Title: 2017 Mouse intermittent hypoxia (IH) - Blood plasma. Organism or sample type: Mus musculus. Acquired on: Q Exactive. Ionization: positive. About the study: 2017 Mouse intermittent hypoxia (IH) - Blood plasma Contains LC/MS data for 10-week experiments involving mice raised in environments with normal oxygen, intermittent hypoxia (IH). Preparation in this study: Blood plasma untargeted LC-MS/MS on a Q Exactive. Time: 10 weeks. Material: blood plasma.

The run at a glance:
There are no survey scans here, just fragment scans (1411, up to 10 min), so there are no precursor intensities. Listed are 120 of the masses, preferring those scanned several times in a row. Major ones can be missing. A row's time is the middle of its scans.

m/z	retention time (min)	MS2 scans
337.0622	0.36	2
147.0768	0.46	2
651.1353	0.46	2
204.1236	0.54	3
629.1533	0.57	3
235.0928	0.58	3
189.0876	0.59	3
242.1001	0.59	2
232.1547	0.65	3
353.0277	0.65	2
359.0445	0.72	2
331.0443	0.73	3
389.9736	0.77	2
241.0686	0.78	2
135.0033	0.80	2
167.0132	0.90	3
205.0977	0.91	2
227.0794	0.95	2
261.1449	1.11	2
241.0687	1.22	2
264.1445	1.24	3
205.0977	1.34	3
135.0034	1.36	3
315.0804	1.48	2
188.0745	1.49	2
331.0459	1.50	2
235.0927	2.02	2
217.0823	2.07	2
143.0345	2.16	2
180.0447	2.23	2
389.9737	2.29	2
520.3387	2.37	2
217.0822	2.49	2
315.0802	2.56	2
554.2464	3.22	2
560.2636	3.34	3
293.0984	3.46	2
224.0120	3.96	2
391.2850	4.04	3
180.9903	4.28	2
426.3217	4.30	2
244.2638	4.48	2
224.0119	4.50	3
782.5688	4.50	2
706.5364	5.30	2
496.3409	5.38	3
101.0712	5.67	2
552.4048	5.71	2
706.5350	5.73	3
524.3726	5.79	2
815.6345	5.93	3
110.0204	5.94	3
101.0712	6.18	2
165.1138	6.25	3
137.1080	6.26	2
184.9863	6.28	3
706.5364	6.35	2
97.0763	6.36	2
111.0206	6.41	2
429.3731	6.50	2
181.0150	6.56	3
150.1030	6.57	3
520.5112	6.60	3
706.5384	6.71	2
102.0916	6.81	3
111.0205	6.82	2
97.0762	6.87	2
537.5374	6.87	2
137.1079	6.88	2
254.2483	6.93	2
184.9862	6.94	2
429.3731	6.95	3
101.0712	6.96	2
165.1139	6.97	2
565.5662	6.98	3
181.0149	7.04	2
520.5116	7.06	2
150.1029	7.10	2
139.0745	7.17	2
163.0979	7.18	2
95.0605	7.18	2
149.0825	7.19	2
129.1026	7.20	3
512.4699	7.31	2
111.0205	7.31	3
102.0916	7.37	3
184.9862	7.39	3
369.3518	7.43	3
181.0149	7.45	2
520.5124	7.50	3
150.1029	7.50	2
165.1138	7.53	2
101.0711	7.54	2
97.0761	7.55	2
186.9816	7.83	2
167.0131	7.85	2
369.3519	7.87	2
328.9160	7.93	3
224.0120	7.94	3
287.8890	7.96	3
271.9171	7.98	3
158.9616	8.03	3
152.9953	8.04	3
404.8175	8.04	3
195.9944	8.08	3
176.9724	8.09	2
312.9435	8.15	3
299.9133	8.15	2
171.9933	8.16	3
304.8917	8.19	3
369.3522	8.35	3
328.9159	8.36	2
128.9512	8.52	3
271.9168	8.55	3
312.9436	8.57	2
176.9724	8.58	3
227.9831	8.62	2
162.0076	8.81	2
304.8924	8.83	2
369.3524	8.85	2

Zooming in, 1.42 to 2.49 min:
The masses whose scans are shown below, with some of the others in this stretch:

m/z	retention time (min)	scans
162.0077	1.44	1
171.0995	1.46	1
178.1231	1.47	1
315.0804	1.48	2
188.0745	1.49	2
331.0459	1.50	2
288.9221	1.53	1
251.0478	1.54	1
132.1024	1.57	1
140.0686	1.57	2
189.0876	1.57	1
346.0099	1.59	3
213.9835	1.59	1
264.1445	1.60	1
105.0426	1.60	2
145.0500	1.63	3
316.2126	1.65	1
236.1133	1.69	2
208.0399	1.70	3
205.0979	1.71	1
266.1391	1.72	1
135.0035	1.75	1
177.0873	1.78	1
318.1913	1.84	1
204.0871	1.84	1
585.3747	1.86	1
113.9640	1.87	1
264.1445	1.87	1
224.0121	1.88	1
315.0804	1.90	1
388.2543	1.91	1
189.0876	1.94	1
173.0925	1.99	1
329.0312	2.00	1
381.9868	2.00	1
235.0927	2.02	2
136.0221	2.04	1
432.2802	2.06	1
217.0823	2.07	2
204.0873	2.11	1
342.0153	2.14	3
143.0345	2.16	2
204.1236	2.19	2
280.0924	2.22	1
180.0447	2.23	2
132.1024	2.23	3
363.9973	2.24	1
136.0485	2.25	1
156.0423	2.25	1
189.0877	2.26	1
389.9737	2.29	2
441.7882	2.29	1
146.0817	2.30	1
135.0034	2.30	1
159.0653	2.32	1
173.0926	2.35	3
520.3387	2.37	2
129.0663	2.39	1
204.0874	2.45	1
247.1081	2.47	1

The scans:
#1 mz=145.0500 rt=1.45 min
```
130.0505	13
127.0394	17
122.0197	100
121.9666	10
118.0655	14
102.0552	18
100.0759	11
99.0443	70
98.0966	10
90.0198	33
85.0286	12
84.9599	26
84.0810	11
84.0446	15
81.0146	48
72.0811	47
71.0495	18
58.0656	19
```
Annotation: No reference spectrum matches. No confident formula. Neutral losses: H2O to 127.0394, CH2O2 to 99.0443, C2H4O2 to 85.0286, C2H2O3 to 71.0495. By mass alone: 127.0394 C6H7O3+, 99.0443 C5H7O2+, 85.0286 C4H5O2+, 84.0446 C4H6NO+, 71.0495 C4H7O+.

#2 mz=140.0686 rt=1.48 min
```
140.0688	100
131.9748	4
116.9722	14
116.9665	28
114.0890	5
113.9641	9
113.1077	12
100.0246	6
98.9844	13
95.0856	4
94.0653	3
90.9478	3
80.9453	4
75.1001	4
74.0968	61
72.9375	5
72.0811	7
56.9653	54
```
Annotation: Best ion formula, uncertain: C5H11NNaO2+. This ion alone may not settle the call. Much of the strong signal is not assigned to this ion.

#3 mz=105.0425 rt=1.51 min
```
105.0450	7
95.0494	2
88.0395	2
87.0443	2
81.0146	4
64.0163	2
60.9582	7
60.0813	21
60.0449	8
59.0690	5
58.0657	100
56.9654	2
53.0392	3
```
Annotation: Ion formula C4H6N2Na+; adduct and structure open. This ion alone may not settle the call.

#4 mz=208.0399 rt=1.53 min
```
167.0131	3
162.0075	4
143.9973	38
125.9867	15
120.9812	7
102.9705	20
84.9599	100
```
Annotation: Probably not a sample metabolite as such: calcium adduct ion, CaC7H10N3O2+.

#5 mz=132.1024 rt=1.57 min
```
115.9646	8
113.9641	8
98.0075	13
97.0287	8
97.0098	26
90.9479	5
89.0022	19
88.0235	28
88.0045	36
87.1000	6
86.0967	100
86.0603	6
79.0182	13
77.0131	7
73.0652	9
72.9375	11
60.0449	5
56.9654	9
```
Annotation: Tentatively Leucine, CC(C)CC(N)C(=O)O or a related isomer (C6H13NO2, [M+H]+). Much of the strong signal is not assigned to this ion.

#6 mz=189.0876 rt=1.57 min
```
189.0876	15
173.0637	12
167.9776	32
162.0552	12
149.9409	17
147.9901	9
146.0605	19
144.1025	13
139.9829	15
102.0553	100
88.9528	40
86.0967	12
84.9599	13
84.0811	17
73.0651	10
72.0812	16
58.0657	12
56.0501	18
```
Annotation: Ion formula C7H13N2O4+; adduct and structure open. Possibly formed in the source.
Fragment ions:
- 56.0501 C3H6N+
- 58.0657 C3H8N+
- 72.0812 C4H10N+
- 73.0651 C4H9O+
- 84.0811 C5H10N+
- 86.0967 C5H12N+
- 102.0553 C4H8NO2+ (loss of C3H5NO2)
- 189.0876 C7H13N2O4+ precursor

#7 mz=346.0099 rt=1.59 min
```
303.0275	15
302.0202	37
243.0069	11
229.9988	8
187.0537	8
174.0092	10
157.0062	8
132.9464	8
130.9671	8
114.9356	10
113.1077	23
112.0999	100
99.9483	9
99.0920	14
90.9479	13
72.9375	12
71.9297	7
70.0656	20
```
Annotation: Probably not a sample metabolite as such: iron adduct ion, FeC10H14N2O8+.

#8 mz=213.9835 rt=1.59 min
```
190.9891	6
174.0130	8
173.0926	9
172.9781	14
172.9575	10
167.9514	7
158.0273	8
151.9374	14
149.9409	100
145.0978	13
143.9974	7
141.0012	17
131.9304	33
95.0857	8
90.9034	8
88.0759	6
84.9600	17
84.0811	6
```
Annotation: Likely inorganic or metal-containing ion.

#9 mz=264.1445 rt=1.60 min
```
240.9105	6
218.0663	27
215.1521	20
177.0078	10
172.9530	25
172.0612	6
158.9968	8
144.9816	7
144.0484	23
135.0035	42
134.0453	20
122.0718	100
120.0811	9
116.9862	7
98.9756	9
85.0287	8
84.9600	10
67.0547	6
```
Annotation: Best ion formula, uncertain: C11H22NO6+. The call may need more than this one scan.

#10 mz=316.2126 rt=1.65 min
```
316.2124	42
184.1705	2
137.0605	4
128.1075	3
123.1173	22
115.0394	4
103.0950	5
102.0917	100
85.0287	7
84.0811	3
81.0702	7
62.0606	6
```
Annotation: Likely formula C16H29NO5 ([M+H]+, ion C16H30NO5+).
Possible structures for C16H29NO5 [M+H]+ (probability):
- CC1(C)CC(OC(=O)CCCC(=O)O)CC(C)(C)N1CCO (in silico) (0.05)
- COC(=O)CCC(=O)OCCN1C(C)(C)CC(O)CC1(C)C (0.03)
- COC(=O)CCC(=O)OC1CC(C)(C)N(CCO)C(C)(C)C1 (in silico) (0.03)
- none of these (0.89)
Fragment ions:
- 62.0606 C2H8NO+
- 81.0702 C6H9+
- 85.0287 C4H5O2+
- 102.0917 C5H12NO+
- 115.0394 C5H7O3+
- 123.1173 C9H15+
- 137.0605 C8H9O2+
- 316.2124 C16H30NO5+ precursor

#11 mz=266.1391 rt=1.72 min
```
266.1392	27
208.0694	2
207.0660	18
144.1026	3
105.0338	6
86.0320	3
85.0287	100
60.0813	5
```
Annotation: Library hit: Benzoyl-carnitine; C14H20NO4; [M]+; C[N+](C)(C)CC(CC(=O)O)OC(=O)c1ccccc1. Compound class: Benzenoids / Benzene and substituted derivatives.
Fragment ions:
- 60.0813 C3H10N+ protonated trimethylamine
- 85.0287 C4H5O2+ acylcarnitine marker
- 105.0338 C7H5O+ benzoyl
- 144.1026 C7H14NO2+
- 207.0660 C11H11O4+ (loss of C3H9N)
- 266.1392 C14H20NO4+ precursor

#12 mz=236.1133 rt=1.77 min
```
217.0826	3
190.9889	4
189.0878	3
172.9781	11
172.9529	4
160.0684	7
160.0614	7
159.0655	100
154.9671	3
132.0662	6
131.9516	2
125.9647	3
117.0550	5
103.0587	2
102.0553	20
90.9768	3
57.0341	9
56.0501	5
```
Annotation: triacetin, CC(=O)OCC(COC(C)=O)OC(C)=O; C9H14O6, [M+NH4]+. No standard was run.
Possible structures for C9H14O6 [M+NH4]+ (probability):
- triacetin, CC(=O)OCC(COC(C)=O)OC(C)=O (0.90)
- none of these (0.10)
Fragment ions:
- 57.0341 C3H5O+
- 117.0550 C5H9O3+
- 159.0655 C7H11O4+ (loss of C2H7NO2)
- 160.0614 C6H10NO4+ (loss of C3H8O2)

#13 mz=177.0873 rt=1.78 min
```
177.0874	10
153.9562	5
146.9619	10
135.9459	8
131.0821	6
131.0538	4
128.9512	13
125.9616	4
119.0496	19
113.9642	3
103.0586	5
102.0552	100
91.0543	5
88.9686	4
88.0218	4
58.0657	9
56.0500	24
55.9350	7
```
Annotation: Likely formula C6H12N2O4 ([M+H]+, ion C6H13N2O4+). Likely class: Carboxylic acids and derivatives.
Possible structures for C6H12N2O4 [M+H]+ (probability):
- Ethylenediaminediacetic acid, O=C(O)CNCCNCC(=O)O (0.45)
- 2-amino-3-(carboxymethylamino)butanoic acid, CC(NCC(=O)O)C(N)C(=O)O (0.25)
- 2-amino-4-(2-aminoacetyl)oxybutanoic acid, NCC(=O)OCCC(N)C(=O)O (0.06)
- none of these (0.24)
Fragment ions:
- 56.0500 C3H6N+
- 58.0657 C3H8N+
- 102.0552 C4H8NO2+ (loss of C2H5NO2)
- 131.0821 C5H11N2O2+ (loss of CH2O2)
- 177.0874 C6H13N2O4+ precursor

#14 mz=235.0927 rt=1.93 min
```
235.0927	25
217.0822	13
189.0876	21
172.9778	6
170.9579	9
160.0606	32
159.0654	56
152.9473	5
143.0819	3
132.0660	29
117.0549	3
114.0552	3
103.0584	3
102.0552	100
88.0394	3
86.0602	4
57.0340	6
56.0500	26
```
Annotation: [M+H]+ of C8H14N2O6; best candidate, uncertain: Ethylenediaminetriacetic acid, O=C(O)CNCCN(CC(=O)O)CC(=O)O. Likely class: Carboxylic acids and derivatives.
Possible structures for C8H14N2O6 [M+H]+ (probability):
- Ethylenediaminetriacetic acid, O=C(O)CNCCN(CC(=O)O)CC(=O)O (0.54)
- none of these (0.46)
Fragment ions:
- 56.0500 C3H6N+
- 57.0340 C3H5O+
- 86.0602 C4H8NO+
- 102.0552 C4H8NO2+
- 132.0660 C5H10NO3+
- 159.0654 C7H11O4+ (loss of CH4N2O2)
- 160.0606 C6H10NO4+ (loss of C2H5NO2)
- 189.0876 C7H13N2O4+ (loss of CH2O2)
- 217.0822 C8H13N2O5+ (loss of H2O)
- 235.0927 C8H15N2O6+ precursor

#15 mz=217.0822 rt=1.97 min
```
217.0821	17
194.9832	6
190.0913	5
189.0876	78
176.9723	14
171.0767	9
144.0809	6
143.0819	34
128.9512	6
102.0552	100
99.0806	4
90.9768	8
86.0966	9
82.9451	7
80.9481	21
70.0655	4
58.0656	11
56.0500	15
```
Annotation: Appears at about the same time as scan 14, and together they fit one molecule, C8H14N2O6, as [M+H]+ there and [M+H-H2O]+ here. So this ion is probably C8H13N2O5+.
Possible structures (probability):
- 2-[4-(carboxymethyl)-3-oxopiperazin-1-yl]acetic acid, O=C(O)CN1CCN(CC(=O)O)C(=O)C1 as [M+H]+ (0.19)
- Ethylenediaminetriacetic acid, O=C(O)CNCCN(CC(=O)O)CC(=O)O as [M+H-H2O]+ (0.07)
- none of these (0.74)
Fragment ions:
- 56.0500 C3H6N+
- 58.0656 C3H8N+
- 70.0655 C4H8N+
- 86.0966 C5H12N+
- 99.0806 C6H11O+
- 102.0552 C4H8NO2+
- 143.0819 C6H11N2O2+ (loss of C2H2O3)
- 171.0767 C7H11N2O3+ (loss of CH2O2)
- 189.0876 C7H13N2O4+ (loss of CO)
- 217.0821 C8H13N2O5+ precursor

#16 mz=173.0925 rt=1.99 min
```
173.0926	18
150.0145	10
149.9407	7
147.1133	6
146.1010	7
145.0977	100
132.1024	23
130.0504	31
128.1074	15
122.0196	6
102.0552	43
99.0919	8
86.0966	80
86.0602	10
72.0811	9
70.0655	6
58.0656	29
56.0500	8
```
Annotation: Likely formula C7H12N2O3 ([M+H]+, ion C7H13N2O3+). Likely class: Carboxylic acids and derivatives.
Possible structures for C7H12N2O3 [M+H]+ (probability):
- 2-(4-methyl-2-oxopiperazin-1-yl)acetic acid, CN1CCN(CC(=O)O)C(=O)C1 (0.09)
- 1,4-dimethyl-5-oxopiperazine-2-carboxylic acid, CN1CC(C(=O)O)N(C)CC1=O (0.04)
- none of these (0.87)
Fragment ions:
- 56.0500 C3H6N+
- 58.0656 C3H8N+
- 70.0655 C4H8N+
- 72.0811 C4H10N+
- 86.0602 C4H8NO+ (loss of C3H5NO2)
- 86.0966 C5H12N+ (loss of C2HNO3)
- 99.0919 C5H11N2+ (loss of C2H2O3)
- 102.0552 C4H8NO2+ (loss of C3H5NO)
- 130.0504 C5H8NO3+ (loss of C2H5N)
- 145.0977 C6H13N2O2+ (loss of CO)
- 173.0926 C7H13N2O3+ precursor

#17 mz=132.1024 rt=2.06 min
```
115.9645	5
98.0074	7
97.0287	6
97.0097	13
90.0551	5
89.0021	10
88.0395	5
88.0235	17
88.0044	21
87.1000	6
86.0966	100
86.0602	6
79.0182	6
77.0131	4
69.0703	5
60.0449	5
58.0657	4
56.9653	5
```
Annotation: Likely formula C6H13NO2 ([M+H]+, ion C6H14NO2+). Likely class: Carboxylic acids and derivatives.
Possible structures for C6H13NO2 [M+H]+ (probability):
- Leucine, CC(C)CC(N)C(=O)O (0.21)
- Isoleucine, CCC(C)C(N)C(=O)O (0.09)
- none of these (0.70)
Fragment ions:
- 58.0657 C3H8N+ (loss of C3H6O2)
- 60.0449 C2H6NO+ (loss of C4H8O)
- 69.0703 C5H9+ (loss of CH5NO2)
- 86.0602 C4H8NO+ (loss of C2H6O)
- 86.0966 C5H12N+ (loss of CH2O2)
- 88.0395 C3H6NO2+ (loss of C3H8)
- 90.0551 C3H8NO2+ (loss of C3H6)

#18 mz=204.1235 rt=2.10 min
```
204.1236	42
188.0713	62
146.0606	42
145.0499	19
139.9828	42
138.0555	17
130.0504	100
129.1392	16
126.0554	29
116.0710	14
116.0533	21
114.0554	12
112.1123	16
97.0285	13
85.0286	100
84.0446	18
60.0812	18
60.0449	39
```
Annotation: Ion formula C9H18NO4+; adduct and structure open.
Fragment ions:
- 60.0449 C2H6NO+
- 60.0812 C3H10N+
- 84.0446 C4H6NO+
- 85.0286 C4H5O2+
- 97.0285 C5H5O2+
- 112.1123 C7H14N+ (loss of C2H4O4)
- 114.0554 C5H8NO2+ (loss of C4H10O2)
- 116.0710 C5H10NO2+ (loss of C4H8O2)
- 126.0554 C6H8NO2+
- 130.0504 C5H8NO3+ (loss of C4H10O)
- 138.0555 C7H8NO2+
- 145.0499 C6H9O4+ (loss of C3H9N)
- 204.1236 C9H18NO4+ precursor

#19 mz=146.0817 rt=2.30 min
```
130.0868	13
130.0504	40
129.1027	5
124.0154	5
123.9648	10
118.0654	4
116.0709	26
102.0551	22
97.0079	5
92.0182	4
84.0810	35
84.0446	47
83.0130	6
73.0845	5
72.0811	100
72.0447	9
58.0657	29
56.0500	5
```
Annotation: Likely formula C6H11NO3 ([M+H]+, ion C6H12NO3+).
Fragment ions:
- 56.0500 C3H6N+ (loss of C3H6O3)
- 58.0657 C3H8N+ (loss of C3H4O3)
- 72.0447 C3H6NO+ (loss of C3H6O2)
- 72.0811 C4H10N+ (loss of C2H2O3)
- 83.0130 C4H3O2+
- 84.0446 C4H6NO+ (loss of C2H6O2)
- 84.0810 C5H10N+ (loss of CH2O3)
- 102.0551 C4H8NO2+ (loss of C2H4O)
- 116.0709 C5H10NO2+ (loss of CH2O)
- 130.0504 C5H8NO3+ (loss of CH4)

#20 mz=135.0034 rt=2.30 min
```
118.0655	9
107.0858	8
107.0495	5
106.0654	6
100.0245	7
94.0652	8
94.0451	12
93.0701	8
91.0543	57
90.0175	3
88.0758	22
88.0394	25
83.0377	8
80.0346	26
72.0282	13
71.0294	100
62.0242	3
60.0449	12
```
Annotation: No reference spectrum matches. No confident formula.

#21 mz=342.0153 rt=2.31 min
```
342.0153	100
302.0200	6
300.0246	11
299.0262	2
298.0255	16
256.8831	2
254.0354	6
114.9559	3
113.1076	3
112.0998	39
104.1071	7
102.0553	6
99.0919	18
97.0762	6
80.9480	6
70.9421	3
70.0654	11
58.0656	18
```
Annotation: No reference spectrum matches. No confident formula. Neutral losses: CO2 to 298.0255. By mass alone: 113.1076 C6H13N2+, 104.1071 C5H14NO+, 102.0553 C4H8NO2+, 99.0919 C5H11N2+, 97.0762 C5H9N2+, 70.0654 C4H8N+, 58.0656 C3H8N+. Possible markers: 104.1071 (choline), 70.0654 (proline immonium).

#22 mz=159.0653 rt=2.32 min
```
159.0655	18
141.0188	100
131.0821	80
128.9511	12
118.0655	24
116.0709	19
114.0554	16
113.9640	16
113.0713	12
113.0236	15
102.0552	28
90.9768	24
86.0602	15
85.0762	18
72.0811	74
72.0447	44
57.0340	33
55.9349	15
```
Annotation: Best ion formula, uncertain: C7H11O4+. Possibly formed in the source. Much of the strong signal is not assigned to this ion.

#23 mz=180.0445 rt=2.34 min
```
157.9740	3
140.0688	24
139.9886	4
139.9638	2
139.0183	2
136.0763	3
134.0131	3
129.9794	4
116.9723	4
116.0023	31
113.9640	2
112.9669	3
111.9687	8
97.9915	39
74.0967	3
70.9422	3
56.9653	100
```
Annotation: Probably not a sample metabolite as such: calcium adduct ion, CaC6H10N3O+.

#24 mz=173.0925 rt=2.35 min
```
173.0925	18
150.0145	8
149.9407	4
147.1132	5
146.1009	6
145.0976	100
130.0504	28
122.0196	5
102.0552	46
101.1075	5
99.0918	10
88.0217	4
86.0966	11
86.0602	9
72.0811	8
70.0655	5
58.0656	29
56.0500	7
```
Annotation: Likely formula C7H12N2O3 ([M+H]+, ion C7H13N2O3+). Likely class: Carboxylic acids and derivatives.
Possible structures for C7H12N2O3 [M+H]+ (probability):
- 2-(4-methyl-2-oxopiperazin-1-yl)acetic acid, CN1CCN(CC(=O)O)C(=O)C1 (0.10)
- 1,4-dimethyl-5-oxopiperazine-2-carboxylic acid, CN1CC(C(=O)O)N(C)CC1=O (0.04)
- none of these (0.86)
Fragment ions:
- 56.0500 C3H6N+
- 58.0656 C3H8N+
- 70.0655 C4H8N+
- 72.0811 C4H10N+
- 86.0602 C4H8NO+ (loss of C3H5NO2)
- 86.0966 C5H12N+ (loss of C2HNO3)
- 99.0918 C5H11N2+ (loss of C2H2O3)
- 101.1075 C5H13N2+ (loss of C2O3)
- 102.0552 C4H8NO2+ (loss of C3H5NO)
- 130.0504 C5H8NO3+ (loss of C2H5N)
- 145.0976 C6H13N2O2+ (loss of CO)
- 173.0925 C7H13N2O3+ precursor

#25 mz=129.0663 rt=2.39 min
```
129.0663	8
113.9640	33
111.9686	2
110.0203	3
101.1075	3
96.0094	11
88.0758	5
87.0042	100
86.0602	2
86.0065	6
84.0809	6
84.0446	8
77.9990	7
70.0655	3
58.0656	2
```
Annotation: Best ion formula, uncertain: C5H9N2O2+. This ion alone may not settle the call. Much of the strong signal is not assigned to this ion.

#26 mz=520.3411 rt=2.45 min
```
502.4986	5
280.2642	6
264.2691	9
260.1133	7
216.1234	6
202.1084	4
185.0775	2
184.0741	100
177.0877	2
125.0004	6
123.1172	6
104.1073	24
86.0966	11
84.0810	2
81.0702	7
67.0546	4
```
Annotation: lysophosphatidylcholine; LPC 18:2; C26H50NO7P; [M+H]+.
Fragment ions:
- 81.0702 C6H9+
- 86.0966 C5H12N+
- 104.1073 C5H14NO+
- 123.1172 C9H15+
- 125.0004 C2H6O4P+
- 184.0741 C5H15NO4P+
- 216.1234 C10H18NO4+
- 264.2691 C18H34N+
- 280.2642 C18H34NO+

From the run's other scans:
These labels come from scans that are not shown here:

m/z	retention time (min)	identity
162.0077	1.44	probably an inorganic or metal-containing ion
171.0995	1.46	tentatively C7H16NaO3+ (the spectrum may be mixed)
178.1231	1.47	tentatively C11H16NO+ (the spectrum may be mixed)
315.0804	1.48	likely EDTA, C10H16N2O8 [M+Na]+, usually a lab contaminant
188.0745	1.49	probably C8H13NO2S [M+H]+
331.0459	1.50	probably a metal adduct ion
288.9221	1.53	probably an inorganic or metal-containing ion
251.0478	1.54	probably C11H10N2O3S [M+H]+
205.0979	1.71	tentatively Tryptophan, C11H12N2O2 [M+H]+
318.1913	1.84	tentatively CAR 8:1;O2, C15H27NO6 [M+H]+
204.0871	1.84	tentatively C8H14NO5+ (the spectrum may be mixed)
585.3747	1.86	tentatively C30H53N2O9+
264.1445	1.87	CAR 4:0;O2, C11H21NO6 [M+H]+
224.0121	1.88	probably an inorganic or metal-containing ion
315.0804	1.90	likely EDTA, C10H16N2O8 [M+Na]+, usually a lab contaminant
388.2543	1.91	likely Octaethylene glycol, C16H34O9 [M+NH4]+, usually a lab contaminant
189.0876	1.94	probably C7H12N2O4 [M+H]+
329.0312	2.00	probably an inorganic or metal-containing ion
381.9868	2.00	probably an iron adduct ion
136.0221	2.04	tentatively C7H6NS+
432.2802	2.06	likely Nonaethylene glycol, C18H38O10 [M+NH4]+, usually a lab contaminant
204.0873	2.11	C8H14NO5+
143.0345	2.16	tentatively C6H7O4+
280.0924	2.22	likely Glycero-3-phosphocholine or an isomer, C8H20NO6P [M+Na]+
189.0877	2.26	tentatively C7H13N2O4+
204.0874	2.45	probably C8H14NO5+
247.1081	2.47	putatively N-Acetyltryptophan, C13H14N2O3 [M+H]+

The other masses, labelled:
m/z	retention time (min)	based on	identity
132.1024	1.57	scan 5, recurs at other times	tentatively Leucine or an isomer, C6H13NO2 [M+H]+ (the spectrum may be mixed) (perhaps background, or a peak's tail)
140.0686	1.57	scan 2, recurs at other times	tentatively C5H11NNaO2+ (the spectrum may be mixed) (perhaps background, or a peak's tail)
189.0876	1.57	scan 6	probably C7H13N2O4+
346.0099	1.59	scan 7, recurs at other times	probably an iron adduct ion (perhaps background, or a peak's tail)
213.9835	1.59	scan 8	probably an inorganic or metal-containing ion
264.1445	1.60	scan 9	tentatively C11H22NO6+
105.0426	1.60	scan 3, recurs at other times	probably C4H6N2Na+ (perhaps background, or a peak's tail)
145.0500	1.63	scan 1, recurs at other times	no label (perhaps background, or a peak's tail)
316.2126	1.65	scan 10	probably C16H29NO5 [M+H]+
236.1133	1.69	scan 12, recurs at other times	triacetin, C9H14O6 [M+NH4]+ (perhaps background, or a peak's tail)
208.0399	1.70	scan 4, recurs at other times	probably a calcium adduct ion (perhaps background, or a peak's tail)
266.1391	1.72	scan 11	putatively Benzoyl-carnitine, C14H20NO4 [M]+
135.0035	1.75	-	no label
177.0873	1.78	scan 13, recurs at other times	probably C6H12N2O4 [M+H]+ (perhaps background, or a peak's tail)
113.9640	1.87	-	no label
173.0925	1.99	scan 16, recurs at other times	probably C7H12N2O3 [M+H]+ (perhaps background, or a peak's tail)
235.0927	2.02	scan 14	tentatively Ethylenediaminetriacetic acid, C8H14N2O6 [M+H]+
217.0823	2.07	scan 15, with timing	probably [M+H-H2O]+ of the molecule that gives 235.0927 (tentatively Ethylenediaminetriacetic acid)
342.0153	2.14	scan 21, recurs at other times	no label (perhaps background, or a peak's tail)
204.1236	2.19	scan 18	C9H18NO4+
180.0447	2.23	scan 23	probably a calcium adduct ion
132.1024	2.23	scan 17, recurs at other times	probably C6H13NO2 [M+H]+ (perhaps background, or a peak's tail)
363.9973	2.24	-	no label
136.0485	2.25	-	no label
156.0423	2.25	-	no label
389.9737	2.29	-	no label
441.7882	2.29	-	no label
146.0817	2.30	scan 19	probably C6H11NO3 [M+H]+
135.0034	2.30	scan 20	no label
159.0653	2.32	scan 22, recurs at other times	tentatively C7H11O4+ (the spectrum may be mixed) (perhaps background, or a peak's tail)
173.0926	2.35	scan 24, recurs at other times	probably C7H12N2O3 [M+H]+ (perhaps background, or a peak's tail)
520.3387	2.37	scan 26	LPC 18:2, C26H50NO7P [M+H]+
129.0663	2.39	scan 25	tentatively C5H9N2O2+ (the spectrum may be mixed)

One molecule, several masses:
- At 2.02 min, 2 masses probably come from one molecule, tentatively Ethylenediaminetriacetic acid (C8H14N2O6): 235.0927 [M+H]+ and 217.0823 [M+H-H2O]+.